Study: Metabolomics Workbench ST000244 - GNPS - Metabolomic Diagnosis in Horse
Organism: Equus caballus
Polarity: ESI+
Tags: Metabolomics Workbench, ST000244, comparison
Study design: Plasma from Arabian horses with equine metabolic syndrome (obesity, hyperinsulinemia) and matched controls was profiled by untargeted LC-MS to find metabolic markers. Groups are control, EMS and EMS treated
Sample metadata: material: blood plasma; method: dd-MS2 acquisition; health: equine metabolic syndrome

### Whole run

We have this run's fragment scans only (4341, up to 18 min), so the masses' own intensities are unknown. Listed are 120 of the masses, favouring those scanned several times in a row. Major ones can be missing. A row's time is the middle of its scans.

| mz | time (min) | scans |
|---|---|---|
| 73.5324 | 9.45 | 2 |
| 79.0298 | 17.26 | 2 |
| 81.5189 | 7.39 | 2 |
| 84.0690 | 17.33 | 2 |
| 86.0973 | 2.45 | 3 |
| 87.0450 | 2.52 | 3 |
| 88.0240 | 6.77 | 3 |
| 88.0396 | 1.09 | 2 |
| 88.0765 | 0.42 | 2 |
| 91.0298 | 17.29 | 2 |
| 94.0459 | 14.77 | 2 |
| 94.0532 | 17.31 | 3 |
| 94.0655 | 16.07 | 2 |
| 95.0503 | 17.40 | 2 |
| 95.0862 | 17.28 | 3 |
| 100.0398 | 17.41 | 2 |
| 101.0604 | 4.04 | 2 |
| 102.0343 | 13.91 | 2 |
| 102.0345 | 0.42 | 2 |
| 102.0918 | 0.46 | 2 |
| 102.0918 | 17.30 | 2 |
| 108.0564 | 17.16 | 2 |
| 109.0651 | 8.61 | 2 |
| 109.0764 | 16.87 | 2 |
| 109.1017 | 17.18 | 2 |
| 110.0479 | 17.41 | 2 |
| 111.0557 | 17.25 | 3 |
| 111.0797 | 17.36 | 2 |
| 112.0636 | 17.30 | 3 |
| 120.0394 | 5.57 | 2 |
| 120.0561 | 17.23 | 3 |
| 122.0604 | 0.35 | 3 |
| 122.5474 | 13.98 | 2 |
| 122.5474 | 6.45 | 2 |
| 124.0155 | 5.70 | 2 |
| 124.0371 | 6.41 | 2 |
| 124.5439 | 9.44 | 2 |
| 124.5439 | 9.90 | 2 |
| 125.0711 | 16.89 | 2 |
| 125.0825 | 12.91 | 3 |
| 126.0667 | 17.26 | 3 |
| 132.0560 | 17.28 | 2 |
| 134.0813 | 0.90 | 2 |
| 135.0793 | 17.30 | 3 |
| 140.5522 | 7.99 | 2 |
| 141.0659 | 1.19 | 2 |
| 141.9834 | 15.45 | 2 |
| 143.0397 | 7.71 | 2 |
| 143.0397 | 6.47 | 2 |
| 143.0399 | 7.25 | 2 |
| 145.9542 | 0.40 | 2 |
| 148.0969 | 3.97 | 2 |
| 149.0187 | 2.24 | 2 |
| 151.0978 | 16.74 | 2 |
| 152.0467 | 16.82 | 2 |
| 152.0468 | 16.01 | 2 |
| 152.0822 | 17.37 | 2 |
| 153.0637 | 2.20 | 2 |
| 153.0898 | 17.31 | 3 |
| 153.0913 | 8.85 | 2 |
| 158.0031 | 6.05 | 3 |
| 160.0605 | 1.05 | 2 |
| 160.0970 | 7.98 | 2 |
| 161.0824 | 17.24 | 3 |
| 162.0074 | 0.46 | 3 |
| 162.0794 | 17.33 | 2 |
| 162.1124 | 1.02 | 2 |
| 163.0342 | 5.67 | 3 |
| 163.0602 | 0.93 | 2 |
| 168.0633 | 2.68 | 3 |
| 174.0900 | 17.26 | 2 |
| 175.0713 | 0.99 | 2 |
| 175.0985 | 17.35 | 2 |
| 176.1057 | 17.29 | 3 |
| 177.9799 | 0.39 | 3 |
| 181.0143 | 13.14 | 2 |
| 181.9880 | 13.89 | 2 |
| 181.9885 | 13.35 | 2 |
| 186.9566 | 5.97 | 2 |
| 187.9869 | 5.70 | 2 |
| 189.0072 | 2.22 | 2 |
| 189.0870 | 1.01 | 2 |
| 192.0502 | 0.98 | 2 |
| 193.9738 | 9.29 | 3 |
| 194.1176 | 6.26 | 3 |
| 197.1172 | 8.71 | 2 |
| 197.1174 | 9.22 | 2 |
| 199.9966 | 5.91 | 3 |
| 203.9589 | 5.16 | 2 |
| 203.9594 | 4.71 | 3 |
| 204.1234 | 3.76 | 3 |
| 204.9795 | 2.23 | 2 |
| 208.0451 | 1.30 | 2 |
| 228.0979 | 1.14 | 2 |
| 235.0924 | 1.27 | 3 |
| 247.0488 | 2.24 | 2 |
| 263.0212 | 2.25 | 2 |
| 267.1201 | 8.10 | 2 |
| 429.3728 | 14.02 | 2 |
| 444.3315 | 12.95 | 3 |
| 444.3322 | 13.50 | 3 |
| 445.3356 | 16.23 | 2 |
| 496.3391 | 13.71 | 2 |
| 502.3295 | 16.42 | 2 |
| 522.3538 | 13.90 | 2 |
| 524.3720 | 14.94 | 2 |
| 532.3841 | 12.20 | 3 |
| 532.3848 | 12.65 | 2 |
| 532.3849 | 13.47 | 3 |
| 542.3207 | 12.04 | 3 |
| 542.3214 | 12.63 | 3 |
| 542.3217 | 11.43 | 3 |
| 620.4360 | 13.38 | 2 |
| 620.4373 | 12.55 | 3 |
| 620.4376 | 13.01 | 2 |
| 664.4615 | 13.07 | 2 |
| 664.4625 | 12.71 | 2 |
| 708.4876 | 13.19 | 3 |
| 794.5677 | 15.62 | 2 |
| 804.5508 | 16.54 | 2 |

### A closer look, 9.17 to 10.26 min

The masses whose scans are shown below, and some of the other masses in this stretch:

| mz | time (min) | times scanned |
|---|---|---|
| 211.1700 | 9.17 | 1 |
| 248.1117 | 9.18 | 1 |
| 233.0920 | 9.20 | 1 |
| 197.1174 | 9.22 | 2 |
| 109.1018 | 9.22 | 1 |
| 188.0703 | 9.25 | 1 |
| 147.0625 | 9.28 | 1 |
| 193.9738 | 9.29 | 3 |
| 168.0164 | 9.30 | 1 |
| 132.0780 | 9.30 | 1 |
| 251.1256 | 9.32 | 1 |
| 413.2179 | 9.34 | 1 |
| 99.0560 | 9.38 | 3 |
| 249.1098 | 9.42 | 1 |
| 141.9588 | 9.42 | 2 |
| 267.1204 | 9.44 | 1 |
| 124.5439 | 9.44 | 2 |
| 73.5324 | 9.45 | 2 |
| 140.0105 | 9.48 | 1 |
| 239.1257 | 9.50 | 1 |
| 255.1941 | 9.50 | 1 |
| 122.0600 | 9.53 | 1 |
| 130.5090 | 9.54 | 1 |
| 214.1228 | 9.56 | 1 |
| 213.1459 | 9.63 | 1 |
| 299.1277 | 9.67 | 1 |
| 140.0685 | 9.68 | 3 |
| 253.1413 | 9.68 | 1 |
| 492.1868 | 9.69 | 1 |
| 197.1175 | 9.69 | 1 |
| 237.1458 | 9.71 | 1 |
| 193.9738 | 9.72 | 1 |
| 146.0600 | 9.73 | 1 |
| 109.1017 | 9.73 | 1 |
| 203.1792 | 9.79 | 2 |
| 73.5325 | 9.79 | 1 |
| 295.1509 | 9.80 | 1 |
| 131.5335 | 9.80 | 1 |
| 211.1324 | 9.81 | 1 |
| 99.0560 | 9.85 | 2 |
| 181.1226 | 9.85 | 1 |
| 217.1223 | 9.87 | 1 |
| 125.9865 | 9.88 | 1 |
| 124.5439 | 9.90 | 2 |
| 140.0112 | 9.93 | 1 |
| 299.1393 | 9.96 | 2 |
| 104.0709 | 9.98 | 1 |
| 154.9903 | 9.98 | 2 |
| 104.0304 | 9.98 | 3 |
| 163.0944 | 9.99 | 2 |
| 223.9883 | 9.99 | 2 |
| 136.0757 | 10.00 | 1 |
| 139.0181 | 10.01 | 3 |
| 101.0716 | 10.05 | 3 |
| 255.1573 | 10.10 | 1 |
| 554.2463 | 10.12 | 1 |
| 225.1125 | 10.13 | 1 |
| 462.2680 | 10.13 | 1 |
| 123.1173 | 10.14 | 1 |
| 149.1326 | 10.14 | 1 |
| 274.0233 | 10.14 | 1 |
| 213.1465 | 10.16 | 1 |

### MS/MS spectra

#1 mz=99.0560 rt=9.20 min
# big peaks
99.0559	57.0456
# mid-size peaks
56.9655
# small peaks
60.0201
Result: C4H7N2O+; most likely C4H6N2O as [M+H]+. No structure assigned.
Assigned peaks: 57.0456 C2H5N2+ | 99.0559 precursor
Structure candidates for C4H6N2O [M+H]+, most likely first: 3,5-dimethyl-1,2,4-oxadiazole, Cc1noc(C)n1 0.12 | other 0.88

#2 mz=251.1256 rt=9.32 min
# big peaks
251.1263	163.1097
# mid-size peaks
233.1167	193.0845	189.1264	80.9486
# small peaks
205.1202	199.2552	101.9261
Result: C12H20NaO4+; most likely C12H20O4 as [M+Na]+. No structure assigned.
Assigned peaks: 163.1097 C9H16NaO+ | 189.1264 C11H18NaO+ | 193.0845 C9H14NaO3+ | 205.1202 C11H18NaO2+ | 233.1167 C12H18NaO3+ | 251.1263 precursor

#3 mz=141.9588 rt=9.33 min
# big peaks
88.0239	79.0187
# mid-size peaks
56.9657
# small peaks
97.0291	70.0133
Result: No confident match or formula.

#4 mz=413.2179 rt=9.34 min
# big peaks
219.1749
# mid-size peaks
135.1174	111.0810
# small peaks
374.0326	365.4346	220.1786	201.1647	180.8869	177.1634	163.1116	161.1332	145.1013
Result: Formula candidates: C21H33O8+ 0.61; C22H29N4O4+ 0.38. Top candidate: [M+H]+ of C21H32O8. If C21H33O8+: peaks explained: 219.1749 C15H23O+, 201.1647 C15H21+, 163.1116 C11H15O+, 161.1332 C12H17+, 135.1174 C10H15+, 111.0810 C7H11O+.

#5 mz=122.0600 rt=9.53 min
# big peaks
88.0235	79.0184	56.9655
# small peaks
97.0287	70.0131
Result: Best ion formula, uncertain: C7H8NO+. This spectrum alone may not be enough to confirm it. Much of the strong signal is not assigned to this ion.

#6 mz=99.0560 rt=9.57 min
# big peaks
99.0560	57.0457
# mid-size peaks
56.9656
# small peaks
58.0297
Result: C4H7N2O+; most likely C4H6N2O as [M+H]+. No structure assigned.
Assigned peaks: 57.0457 C2H5N2+ | 58.0297 C2H4NO+ | 99.0560 precursor
Structure candidates for C4H6N2O [M+H]+, most likely first: 3,5-dimethyl-1,2,4-oxadiazole, Cc1noc(C)n1 0.12 | other 0.88

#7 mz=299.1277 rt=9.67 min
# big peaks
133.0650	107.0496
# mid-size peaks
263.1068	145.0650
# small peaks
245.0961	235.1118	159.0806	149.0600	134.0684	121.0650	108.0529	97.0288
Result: Enterolactone, C18H18O4, [M+H]+, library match (level 2). SMILES O=C1OCC(Cc2cccc(O)c2)C1Cc1cccc(O)c1.
Assigned peaks: 107.0496 C7H7O+ (piece *Cc1cccc(O)c1) | 121.0650 C8H9O+ | 133.0650 C9H9O+ | 145.0650 C10H9O+ | 149.0600 C9H9O2+ | 159.0806 C11H11O+ | 235.1118 C17H15O+ | 245.0961 C18H13O+ | 263.1068 C18H15O2+

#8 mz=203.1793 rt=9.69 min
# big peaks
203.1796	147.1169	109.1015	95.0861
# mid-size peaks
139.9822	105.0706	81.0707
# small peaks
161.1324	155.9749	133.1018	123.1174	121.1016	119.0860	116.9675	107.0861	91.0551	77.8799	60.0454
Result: Composition C15H23+; not identified further.
Assigned peaks: 81.0707 C6H9+ | 91.0551 C7H7+ | 95.0861 C7H11+ | 105.0706 C8H9+ | 107.0861 C8H11+ | 109.1015 C8H13+ | 119.0860 C9H11+ | 121.1016 C9H13+ | 123.1174 C9H15+ | 133.1018 C10H13+ | 147.1169 C11H15+ | 161.1324 C12H17+ | 203.1796 precursor

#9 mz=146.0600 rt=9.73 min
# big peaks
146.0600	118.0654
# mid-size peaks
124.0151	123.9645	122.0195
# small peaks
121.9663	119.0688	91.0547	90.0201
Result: Composition C9H8NO+; not identified further.
Assigned peaks: 91.0547 C7H7+ | 118.0654 C8H8N+ | 146.0600 precursor

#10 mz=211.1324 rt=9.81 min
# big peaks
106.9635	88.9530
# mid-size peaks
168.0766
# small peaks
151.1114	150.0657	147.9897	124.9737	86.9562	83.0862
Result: Low-mass fragments fit 168.0766 C7H10N3O2+, 83.0862 C6H11+.

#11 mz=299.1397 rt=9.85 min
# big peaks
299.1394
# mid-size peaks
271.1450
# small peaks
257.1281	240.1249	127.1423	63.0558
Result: Mass differences fit CO to 271.1450. Formula candidates: C17H19N2O3+ 0.25.

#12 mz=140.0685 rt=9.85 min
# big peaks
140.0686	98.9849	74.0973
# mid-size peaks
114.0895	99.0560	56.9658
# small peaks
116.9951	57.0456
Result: Low-mass fragments fit 99.0560 C4H7N2O+.

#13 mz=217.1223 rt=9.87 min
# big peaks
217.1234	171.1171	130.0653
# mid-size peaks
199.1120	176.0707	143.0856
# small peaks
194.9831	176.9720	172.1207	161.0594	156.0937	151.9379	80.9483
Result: Composition C14H17O2+; not identified further.
Assigned peaks: 143.0856 C11H11+ | 161.0594 C10H9O2+ | 171.1171 C13H15+ | 199.1120 C14H15O+ | 217.1234 precursor
Structure candidates for C14H16O2 [M+H]+, most likely first: Acylfulvene, CC1=CC2=C(C)C3(CC3)C(C)(O)C(=O)C2=C1 0.13 | other 0.87

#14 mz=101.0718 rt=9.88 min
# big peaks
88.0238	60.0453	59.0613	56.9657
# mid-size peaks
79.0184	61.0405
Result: Mass differences fit C2H2O to 59.0613. Low-mass fragments fit 60.0453 C2H6NO+, 59.0613 C2H7N2+.

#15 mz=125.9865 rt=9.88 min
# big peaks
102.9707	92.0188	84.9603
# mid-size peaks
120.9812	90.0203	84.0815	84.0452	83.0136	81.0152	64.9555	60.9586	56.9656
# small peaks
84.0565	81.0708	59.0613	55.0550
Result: Likely inorganic or metal-containing ion.

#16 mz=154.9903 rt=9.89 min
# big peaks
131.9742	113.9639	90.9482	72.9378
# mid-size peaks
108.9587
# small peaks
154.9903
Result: Likely inorganic or metal-containing ion.

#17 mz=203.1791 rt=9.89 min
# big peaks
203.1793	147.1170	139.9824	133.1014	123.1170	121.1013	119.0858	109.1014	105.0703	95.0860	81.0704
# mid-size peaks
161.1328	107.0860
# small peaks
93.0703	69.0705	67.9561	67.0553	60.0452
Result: Composition C15H23+; not identified further.
Assigned peaks: 67.0553 C5H7+ | 69.0705 C5H9+ | 81.0704 C6H9+ | 93.0703 C7H9+ | 95.0860 C7H11+ | 105.0703 C8H9+ | 107.0860 C8H11+ | 109.1014 C8H13+ | 119.0858 C9H11+ | 121.1013 C9H13+ | 123.1170 C9H15+ | 133.1014 C10H13+ | 147.1170 C11H15+ | 161.1328 C12H17+ | 203.1793 precursor

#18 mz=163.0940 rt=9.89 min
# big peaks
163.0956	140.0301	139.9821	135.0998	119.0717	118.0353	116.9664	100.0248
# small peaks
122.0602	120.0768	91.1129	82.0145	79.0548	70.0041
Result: Mass differences fit CO to 135.0998.

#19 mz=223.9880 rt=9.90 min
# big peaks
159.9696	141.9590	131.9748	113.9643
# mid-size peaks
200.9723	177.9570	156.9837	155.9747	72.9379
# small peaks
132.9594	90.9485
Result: Likely inorganic or metal-containing ion.

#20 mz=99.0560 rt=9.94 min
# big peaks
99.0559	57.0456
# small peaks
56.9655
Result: C4H7N2O+; most likely C4H6N2O as [M+H]+. No structure assigned.
Assigned peaks: 57.0456 C2H5N2+ | 99.0559 precursor
Structure candidates for C4H6N2O [M+H]+, most likely first: 3,5-dimethyl-1,2,4-oxadiazole, Cc1noc(C)n1 0.12 | other 0.88

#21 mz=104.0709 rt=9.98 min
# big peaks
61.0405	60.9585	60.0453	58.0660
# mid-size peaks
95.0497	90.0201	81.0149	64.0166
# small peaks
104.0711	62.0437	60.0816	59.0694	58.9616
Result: C4H10NO2+; most likely C4H9NO2 as [M+H]+. No structure assigned.

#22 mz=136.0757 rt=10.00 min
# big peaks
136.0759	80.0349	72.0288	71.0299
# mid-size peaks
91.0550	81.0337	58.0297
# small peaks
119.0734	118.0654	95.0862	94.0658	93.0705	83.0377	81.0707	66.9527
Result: Composition C8H10NO+; not identified further. Much of the strong signal is not assigned to this ion.

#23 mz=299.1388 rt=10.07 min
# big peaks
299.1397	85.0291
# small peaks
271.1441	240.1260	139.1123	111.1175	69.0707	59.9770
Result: Level 4: C17H18N2O3 | [M+H]+.
Assigned peaks: 69.0707 C5H9+ | 85.0291 C4H5O2+ | 139.1123 C9H15O+ | 240.1260 C15H16N2O+• | 271.1441 C16H19N2O2+ | 299.1397 precursor

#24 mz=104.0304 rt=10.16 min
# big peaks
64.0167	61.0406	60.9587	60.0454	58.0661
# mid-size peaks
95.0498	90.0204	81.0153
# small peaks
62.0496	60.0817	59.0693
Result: No annotation.

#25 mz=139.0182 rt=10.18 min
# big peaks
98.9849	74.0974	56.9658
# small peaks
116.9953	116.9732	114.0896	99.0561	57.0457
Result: Likely inorganic or metal-containing ion.

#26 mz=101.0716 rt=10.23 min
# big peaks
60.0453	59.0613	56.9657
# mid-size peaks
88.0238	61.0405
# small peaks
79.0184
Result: Best ion formula, uncertain: C4H9N2O+.
Assigned peaks: 59.0613 C2H7N2+ | 60.0453 C2H6NO+

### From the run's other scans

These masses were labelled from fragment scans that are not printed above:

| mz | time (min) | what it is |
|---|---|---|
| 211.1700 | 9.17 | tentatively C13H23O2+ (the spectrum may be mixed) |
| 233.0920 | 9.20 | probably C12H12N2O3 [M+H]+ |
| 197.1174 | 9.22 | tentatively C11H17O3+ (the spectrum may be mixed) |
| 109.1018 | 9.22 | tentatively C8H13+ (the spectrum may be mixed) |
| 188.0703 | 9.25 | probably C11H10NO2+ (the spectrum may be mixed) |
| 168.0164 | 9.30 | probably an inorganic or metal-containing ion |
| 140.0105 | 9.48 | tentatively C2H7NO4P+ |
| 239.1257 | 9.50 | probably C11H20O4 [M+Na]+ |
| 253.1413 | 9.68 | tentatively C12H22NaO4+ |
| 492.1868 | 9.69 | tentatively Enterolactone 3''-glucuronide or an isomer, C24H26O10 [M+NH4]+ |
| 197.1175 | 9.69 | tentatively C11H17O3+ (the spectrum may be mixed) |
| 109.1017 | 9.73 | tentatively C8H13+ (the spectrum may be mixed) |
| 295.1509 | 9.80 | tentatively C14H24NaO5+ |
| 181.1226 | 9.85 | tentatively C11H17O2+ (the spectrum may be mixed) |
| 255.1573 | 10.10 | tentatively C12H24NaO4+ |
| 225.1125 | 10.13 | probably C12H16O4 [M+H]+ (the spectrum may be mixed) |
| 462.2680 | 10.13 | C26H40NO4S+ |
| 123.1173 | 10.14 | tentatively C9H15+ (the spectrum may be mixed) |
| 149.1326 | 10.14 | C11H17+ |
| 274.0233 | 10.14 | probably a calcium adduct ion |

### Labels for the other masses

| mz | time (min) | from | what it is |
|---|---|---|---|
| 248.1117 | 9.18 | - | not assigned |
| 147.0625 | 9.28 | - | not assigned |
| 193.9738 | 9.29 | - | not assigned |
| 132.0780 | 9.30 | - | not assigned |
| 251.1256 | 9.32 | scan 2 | probably C12H20O4 [M+Na]+ |
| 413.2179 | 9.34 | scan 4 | not assigned |
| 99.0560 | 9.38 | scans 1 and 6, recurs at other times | probably C4H6N2O [M+H]+ (perhaps background, or a peak's tail) |
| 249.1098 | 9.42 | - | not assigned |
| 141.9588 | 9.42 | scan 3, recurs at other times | not assigned (perhaps background, or a peak's tail) |
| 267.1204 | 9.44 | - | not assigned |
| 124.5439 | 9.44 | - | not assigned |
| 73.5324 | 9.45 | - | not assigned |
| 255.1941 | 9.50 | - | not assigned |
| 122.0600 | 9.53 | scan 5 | tentatively C7H8NO+ (the spectrum may be mixed) |
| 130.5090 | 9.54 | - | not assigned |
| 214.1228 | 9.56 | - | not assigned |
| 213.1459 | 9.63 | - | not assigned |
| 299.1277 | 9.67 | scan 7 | putatively Enterolactone, C18H18O4 [M+H]+ |
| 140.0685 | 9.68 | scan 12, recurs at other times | not assigned (perhaps background, or a peak's tail) |
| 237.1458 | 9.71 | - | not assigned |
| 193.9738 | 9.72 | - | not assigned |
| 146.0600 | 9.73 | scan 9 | C9H8NO+ |
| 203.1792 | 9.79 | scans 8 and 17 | C15H23+ |
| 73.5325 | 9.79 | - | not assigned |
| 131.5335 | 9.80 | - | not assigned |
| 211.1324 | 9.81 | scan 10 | not assigned |
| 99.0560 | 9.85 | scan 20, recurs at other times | probably C4H6N2O [M+H]+ (perhaps background, or a peak's tail) |
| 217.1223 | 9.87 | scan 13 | C14H17O2+ |
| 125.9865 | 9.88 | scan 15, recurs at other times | probably an inorganic or metal-containing ion (perhaps background, or a peak's tail) |
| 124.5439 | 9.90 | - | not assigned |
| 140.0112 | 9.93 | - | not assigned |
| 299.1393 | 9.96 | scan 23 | probably C17H18N2O3 [M+H]+ |
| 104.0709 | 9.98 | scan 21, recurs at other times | probably C4H9NO2 [M+H]+ (perhaps background, or a peak's tail) |
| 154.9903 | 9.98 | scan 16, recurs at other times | probably an inorganic or metal-containing ion (perhaps background, or a peak's tail) |
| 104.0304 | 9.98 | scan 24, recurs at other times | not assigned (perhaps background, or a peak's tail) |
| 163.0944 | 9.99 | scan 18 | not assigned |
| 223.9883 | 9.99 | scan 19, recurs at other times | probably an inorganic or metal-containing ion (perhaps background, or a peak's tail) |
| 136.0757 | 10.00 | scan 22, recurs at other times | probably C8H10NO+ (the spectrum may be mixed) (perhaps background, or a peak's tail) |
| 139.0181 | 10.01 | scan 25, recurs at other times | probably an inorganic or metal-containing ion (perhaps background, or a peak's tail) |
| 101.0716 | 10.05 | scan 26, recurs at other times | tentatively C4H9N2O+ (perhaps background, or a peak's tail) |
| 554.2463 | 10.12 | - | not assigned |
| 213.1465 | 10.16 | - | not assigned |